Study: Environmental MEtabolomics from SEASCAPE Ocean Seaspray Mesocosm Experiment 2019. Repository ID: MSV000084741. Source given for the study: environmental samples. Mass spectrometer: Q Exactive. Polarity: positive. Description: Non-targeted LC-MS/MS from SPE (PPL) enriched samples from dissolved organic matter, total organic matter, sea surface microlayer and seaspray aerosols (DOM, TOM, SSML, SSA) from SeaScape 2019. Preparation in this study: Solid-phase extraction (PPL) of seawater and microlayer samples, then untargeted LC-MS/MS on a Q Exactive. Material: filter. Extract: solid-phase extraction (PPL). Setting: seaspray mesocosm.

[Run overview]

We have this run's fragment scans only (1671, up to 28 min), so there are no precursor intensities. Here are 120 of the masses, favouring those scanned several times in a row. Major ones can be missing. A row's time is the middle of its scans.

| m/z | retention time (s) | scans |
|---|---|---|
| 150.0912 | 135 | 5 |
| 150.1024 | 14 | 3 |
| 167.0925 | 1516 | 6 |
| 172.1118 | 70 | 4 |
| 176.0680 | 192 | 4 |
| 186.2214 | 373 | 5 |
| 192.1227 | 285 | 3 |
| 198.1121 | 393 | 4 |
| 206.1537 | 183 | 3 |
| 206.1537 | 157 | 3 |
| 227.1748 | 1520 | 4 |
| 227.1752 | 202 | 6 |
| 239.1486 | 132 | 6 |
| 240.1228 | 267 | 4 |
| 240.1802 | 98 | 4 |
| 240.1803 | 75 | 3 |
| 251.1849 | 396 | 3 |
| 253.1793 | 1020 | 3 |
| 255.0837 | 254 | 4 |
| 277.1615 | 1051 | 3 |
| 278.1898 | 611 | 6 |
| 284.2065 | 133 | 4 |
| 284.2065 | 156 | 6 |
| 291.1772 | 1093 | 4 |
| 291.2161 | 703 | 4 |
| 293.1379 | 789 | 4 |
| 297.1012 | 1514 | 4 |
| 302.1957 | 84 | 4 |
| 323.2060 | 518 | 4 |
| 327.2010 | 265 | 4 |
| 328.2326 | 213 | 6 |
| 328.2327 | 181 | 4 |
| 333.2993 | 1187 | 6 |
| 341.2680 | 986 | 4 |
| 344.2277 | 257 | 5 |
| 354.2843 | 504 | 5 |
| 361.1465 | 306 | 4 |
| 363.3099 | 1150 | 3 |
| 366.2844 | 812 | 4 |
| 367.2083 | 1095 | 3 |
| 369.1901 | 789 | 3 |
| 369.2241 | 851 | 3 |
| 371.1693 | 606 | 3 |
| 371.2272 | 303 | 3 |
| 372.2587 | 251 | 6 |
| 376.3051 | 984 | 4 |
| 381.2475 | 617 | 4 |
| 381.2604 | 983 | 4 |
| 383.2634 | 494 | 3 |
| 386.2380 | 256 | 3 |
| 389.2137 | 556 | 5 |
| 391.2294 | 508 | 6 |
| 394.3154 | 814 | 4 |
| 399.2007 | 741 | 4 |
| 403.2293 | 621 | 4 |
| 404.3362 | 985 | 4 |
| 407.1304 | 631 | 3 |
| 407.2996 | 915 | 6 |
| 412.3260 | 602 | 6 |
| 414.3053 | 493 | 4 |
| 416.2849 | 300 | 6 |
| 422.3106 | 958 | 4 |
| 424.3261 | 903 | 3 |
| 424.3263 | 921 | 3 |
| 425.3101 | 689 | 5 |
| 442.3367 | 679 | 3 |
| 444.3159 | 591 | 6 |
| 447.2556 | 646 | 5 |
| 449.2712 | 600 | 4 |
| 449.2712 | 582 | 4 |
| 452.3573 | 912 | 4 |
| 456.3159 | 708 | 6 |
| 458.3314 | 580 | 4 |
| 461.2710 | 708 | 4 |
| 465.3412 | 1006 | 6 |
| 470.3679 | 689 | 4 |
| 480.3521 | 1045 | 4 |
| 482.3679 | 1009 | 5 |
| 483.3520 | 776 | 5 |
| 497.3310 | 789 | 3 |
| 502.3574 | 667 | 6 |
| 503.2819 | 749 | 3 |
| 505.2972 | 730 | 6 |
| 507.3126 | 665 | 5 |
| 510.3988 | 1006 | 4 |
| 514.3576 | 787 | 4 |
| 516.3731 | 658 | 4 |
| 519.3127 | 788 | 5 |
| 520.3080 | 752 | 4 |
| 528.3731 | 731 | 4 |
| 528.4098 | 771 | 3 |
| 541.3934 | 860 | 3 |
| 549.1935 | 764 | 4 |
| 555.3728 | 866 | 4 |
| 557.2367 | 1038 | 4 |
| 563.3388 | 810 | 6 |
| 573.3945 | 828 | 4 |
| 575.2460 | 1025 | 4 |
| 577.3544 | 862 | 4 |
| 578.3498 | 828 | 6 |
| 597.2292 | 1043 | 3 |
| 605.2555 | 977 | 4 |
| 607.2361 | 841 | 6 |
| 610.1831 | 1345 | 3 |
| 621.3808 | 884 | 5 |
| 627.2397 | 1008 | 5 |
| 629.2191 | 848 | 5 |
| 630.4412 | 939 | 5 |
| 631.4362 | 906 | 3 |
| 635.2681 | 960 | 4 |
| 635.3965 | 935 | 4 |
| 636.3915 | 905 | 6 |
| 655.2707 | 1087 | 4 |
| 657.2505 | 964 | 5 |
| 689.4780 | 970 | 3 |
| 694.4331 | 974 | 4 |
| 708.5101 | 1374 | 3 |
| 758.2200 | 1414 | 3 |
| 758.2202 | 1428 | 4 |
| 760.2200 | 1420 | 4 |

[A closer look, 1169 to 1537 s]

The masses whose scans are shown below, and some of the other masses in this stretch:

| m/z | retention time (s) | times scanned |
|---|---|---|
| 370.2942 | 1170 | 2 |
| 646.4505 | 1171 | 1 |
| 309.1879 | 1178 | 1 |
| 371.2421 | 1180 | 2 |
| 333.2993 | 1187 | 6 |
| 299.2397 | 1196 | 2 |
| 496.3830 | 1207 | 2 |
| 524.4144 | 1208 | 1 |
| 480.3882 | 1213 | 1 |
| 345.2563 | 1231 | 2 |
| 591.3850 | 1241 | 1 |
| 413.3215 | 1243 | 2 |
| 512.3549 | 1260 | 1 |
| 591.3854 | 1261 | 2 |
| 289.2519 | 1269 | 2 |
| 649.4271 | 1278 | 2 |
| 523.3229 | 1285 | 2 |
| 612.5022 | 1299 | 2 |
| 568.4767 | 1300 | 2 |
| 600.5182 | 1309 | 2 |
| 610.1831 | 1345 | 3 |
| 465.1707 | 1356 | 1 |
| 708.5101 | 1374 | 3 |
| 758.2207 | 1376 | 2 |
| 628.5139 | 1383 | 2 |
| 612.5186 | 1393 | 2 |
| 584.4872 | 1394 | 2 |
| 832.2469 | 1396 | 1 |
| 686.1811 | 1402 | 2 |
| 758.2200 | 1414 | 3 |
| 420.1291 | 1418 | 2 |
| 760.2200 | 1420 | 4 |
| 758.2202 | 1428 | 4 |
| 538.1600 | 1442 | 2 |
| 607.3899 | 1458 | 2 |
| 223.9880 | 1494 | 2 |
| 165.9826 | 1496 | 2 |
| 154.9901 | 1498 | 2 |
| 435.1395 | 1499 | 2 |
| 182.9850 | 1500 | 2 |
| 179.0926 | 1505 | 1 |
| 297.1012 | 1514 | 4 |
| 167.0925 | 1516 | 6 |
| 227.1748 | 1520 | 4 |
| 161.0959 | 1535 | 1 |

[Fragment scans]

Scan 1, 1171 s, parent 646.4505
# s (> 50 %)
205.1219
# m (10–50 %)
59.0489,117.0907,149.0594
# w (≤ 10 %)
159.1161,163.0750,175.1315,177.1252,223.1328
Low-mass fragments fit 159.1161 C12H15+, 117.0907 C6H13O2+, 59.0489 C3H7O+.

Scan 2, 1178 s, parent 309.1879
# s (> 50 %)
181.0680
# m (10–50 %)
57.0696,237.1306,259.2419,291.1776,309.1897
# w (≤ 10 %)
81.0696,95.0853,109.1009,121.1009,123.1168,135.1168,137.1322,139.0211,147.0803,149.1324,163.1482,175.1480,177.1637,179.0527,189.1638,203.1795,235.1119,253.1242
Best ion formula, uncertain: C18H29O2S+. Confidence 0.82.
Annotated peaks: 57.0696: C4H9+; 109.1009: C8H13+; 123.1168: C9H15+; 135.1168: C10H15+; 139.0211: C7H7OS+; 147.0803: C10H11O+; 149.1324: C11H17+; 163.1482: C12H19+; 179.0527: C10H11OS+; 181.0680: C10H13OS+; 237.1306: C14H21OS+; 253.1242: C14H21O2S+; 291.1776: C18H27OS+; 309.1897: precursor

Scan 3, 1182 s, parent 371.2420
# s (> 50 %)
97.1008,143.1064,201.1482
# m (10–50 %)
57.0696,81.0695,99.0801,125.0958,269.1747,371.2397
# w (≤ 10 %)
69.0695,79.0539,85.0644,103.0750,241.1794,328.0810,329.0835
Ion formula C20H35O6+; adduct and structure open. Confidence 0.93.
Annotated peaks: 57.0696: C4H9+; 69.0695: C5H9+; 81.0695: C6H9+; 85.0644: C5H9O+; 97.1008: C7H13+; 99.0801: C6H11O+; 103.0750: C5H11O2+; 125.0958: C8H13O+; 143.1064: C8H15O2+; 201.1482: C11H21O3+; 269.1747: C15H25O4+; 371.2397: precursor

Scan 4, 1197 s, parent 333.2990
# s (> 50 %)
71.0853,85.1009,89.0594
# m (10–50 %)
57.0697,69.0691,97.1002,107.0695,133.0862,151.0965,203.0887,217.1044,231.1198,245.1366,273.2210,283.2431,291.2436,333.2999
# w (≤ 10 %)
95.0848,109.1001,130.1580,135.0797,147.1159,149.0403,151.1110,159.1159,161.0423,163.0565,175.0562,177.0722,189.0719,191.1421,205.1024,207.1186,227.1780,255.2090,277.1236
C19H41O4+; most likely C19H40O4 as [M+H]+. No structure assigned. Confidence 0.98. Class: Organooxygen compounds.
Annotated peaks: 57.0697: C4H9+; 69.0691: C5H9+; 71.0853: C5H11+; 85.1009: C6H13+; 95.0848: C7H11+; 97.1002: C7H13+; 107.0695: C4H11O3+; 109.1001: C8H13+; 147.1159: C11H15+; 151.0965: C6H15O4+; 151.1110: C10H15O+; 333.2999: precursor
Structure candidates for C19H40O4 [M+H]+, most likely first: 2-[2-(2-tridecoxyethoxy)ethoxy]ethanol, CCCCCCCCCCCCCOCCOCCOCCO (27%); 2-[2-[2-(11-methyldodecoxy)ethoxy]ethoxy]ethanol, CC(C)CCCCCCCCCCOCCOCCOCCO (13%); not listed (60%)

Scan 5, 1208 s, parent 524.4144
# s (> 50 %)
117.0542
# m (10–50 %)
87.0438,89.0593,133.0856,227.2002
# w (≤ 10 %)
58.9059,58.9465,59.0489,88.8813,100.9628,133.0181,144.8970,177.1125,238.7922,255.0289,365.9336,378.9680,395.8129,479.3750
Best ion formula, uncertain: C27H58NO8+. Confidence 0.73.
Annotated peaks: 59.0489: C3H7O+; 87.0438: C4H7O2+; 117.0542: C5H9O3+; 227.2002: C14H27O2+

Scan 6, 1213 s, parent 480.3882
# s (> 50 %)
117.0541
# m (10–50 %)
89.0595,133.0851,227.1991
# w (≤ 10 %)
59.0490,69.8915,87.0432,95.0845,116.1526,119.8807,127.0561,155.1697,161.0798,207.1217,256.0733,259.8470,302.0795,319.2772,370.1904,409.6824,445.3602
C25H54NO7+; most likely C25H50O7 as [M+NH4]+. No structure assigned. Confidence 0.94. Class: Carboxylic acids and derivatives.
Annotated peaks: 59.0490: C3H7O+; 87.0432: C4H7O2+; 95.0845: C7H11+; 117.0541: C5H9O3+; 161.0798: C7H13O4+; 207.1217: C9H19O5+; 227.1991: C14H27O2+
Structure candidates for C25H50O7 [M+NH4]+, most likely first: CCCCCCCCCCCCCCOCCOCCOCCOCCOCC(=O)OC (in silico) (11%); not listed (89%)

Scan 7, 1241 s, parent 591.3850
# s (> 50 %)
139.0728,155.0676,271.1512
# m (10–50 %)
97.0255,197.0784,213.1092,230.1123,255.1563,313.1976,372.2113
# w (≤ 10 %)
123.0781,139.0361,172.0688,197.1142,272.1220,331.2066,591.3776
Tentative formulas, best first: C32H56NaO8+ 0.21.

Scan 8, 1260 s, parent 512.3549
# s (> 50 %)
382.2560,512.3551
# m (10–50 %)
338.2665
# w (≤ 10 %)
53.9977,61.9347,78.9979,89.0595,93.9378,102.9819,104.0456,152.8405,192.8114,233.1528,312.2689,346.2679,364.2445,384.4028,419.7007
Best ion formula, uncertain: C26H51NNaO7+. Confidence 0.83.
Annotated peaks: 53.9977: C2NO+; 233.1528: C15H21O2+; 338.2665: C18H37NNaO3+; 364.2445: C19H35NNaO4+; 382.2560: C19H37NNaO5+; 512.3551: precursor

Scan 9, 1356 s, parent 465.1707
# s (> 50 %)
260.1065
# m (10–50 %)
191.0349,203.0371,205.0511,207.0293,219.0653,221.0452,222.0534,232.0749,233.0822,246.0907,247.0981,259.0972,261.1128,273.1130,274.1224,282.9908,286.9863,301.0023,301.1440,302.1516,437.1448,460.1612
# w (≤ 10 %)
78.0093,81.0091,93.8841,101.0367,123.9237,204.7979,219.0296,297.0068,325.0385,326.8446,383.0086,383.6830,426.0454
Reads as metal adduct ion. Confidence 0.57.

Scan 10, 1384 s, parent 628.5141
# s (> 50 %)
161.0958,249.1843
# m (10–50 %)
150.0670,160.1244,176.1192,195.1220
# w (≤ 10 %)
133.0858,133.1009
Tentative formulas, best first: C36H70NO7+ 0.70. Under C36H70NO7+: assigned ions: 249.1843 C16H25O2+, 195.1220 C8H19O5+, 161.0958 C11H13O+, 133.1009 C10H13+.

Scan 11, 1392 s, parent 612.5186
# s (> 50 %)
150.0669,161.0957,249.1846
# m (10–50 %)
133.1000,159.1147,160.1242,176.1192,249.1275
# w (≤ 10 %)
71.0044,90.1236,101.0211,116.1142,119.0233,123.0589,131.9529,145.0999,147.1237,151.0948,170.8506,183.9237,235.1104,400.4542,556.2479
Tentative formulas, best first: C36H70NO6+ 0.79. Under C36H70NO6+: assigned ions: 249.1846 C16H25O2+, 161.0957 C11H13O+, 145.0999 C11H13+, 133.1000 C10H13+.

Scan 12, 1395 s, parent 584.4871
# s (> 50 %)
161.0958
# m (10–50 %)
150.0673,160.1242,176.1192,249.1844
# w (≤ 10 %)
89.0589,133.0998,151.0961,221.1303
Best ion formula, uncertain: C34H66NO6+. This scan alone may not settle the call. Confidence 0.78.
Annotated peaks: 150.0673: C9H10O2+•; 151.0961: C6H15O4+; 160.1242: C12H16+•; 161.0958: C11H13O+; 176.1192: C12H16O+•; 249.1844: C16H25O2+

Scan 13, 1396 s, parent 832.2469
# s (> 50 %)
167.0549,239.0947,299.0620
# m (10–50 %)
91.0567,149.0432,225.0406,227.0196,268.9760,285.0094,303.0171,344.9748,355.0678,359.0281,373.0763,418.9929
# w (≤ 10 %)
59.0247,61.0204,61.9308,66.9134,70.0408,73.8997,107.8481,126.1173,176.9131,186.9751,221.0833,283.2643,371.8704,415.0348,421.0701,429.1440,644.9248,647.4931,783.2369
Reads as siloxane background ion. Confidence 0.95.

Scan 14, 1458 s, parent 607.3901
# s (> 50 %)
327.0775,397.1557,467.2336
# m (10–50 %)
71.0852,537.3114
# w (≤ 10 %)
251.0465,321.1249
C38H56O4P+; most likely C38H55O4P as [M+H]+. No structure assigned. Confidence 0.96. Class: Organic phosphoric acids and derivatives.
Annotated peaks: 71.0852: C5H11+; 251.0465: C12H12O4P+; 327.0775: C18H16O4P+; 397.1557: C23H26O4P+; 467.2336: C28H36O4P+; 537.3114: C33H46O4P+
Structure candidates for C38H55O4P [M+H]+, most likely first: CCC(C)(C)c1ccc(OP(=O)(Oc2ccccc2)Oc2ccc(C(C)(C)CC)cc2C(C)(C)CC)c(C(C)(C)CC)c1 (in silico) (11%); CCC(C)(C)c1ccc(OP(=O)(Oc2ccc(C(C)(C)CC)cc2)Oc2ccc(C(C)(C)CC)cc2C(C)(C)CC)cc1 (in silico) (5%); not listed (84%)

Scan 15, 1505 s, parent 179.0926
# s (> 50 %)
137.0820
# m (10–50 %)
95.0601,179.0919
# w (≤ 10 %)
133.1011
Ion formula C8H11N4O+; adduct and structure open. Confidence 1.00.
Annotated peaks: 95.0601: C5H7N2+; 137.0820: C6H9N4+; 179.0919: precursor

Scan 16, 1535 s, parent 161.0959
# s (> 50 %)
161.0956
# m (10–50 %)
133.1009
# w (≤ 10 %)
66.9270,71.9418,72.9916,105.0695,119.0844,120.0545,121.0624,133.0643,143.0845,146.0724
Ion formula C11H13O+; adduct and structure open. Possibly formed in the source. Confidence 1.00.
Annotated peaks: 105.0695: C8H9+; 119.0844: C9H11+; 133.0643: C9H9O+; 133.1009: C10H13+; 143.0845: C11H11+; 146.0724: C10H10O+•; 161.0956: precursor

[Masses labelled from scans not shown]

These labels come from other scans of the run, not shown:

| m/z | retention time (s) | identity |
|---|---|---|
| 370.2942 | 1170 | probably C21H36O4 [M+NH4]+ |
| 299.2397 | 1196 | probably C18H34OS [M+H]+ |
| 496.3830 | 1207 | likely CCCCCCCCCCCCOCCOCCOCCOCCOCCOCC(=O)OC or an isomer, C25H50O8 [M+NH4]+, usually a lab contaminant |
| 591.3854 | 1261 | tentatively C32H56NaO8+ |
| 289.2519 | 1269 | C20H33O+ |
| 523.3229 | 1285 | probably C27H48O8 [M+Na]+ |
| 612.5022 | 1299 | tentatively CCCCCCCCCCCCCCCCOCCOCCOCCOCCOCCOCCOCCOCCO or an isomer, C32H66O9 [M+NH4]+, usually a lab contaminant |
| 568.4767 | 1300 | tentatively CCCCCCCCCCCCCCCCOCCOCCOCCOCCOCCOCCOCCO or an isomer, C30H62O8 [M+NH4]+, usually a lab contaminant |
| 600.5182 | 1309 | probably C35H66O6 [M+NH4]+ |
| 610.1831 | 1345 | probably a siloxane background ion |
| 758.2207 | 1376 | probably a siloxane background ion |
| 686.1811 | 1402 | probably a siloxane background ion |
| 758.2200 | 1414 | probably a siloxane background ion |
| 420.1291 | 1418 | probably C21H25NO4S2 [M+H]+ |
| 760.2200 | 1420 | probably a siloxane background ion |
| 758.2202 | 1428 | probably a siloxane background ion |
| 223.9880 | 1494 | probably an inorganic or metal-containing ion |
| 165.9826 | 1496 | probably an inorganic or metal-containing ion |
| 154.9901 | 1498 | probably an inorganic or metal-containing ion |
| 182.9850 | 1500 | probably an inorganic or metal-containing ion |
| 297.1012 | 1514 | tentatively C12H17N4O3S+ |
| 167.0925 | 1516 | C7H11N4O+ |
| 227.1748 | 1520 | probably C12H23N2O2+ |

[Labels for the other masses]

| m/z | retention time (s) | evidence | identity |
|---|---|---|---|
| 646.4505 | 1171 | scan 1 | unknown |
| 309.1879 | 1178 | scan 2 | tentatively C18H29O2S+ |
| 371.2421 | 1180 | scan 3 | C20H35O6+ |
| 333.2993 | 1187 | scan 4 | probably C19H40O4 [M+H]+ |
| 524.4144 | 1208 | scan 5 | tentatively C27H58NO8+ |
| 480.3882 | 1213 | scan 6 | probably C25H50O7 [M+NH4]+ |
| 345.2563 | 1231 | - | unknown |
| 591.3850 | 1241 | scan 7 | unknown |
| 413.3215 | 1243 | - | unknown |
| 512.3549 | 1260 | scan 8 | tentatively C26H51NNaO7+ |
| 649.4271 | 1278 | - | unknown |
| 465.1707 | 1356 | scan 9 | probably a metal adduct ion |
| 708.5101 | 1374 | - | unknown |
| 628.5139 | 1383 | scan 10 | unknown |
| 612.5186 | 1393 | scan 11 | unknown |
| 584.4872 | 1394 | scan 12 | tentatively C34H66NO6+ |
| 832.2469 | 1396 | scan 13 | probably a siloxane background ion |
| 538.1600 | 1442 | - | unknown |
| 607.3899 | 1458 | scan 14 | probably C38H55O4P [M+H]+ |
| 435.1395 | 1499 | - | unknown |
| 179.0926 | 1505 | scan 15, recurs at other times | C8H11N4O+ (perhaps background, or a peak's tail) |
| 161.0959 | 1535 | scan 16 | C11H13O+ |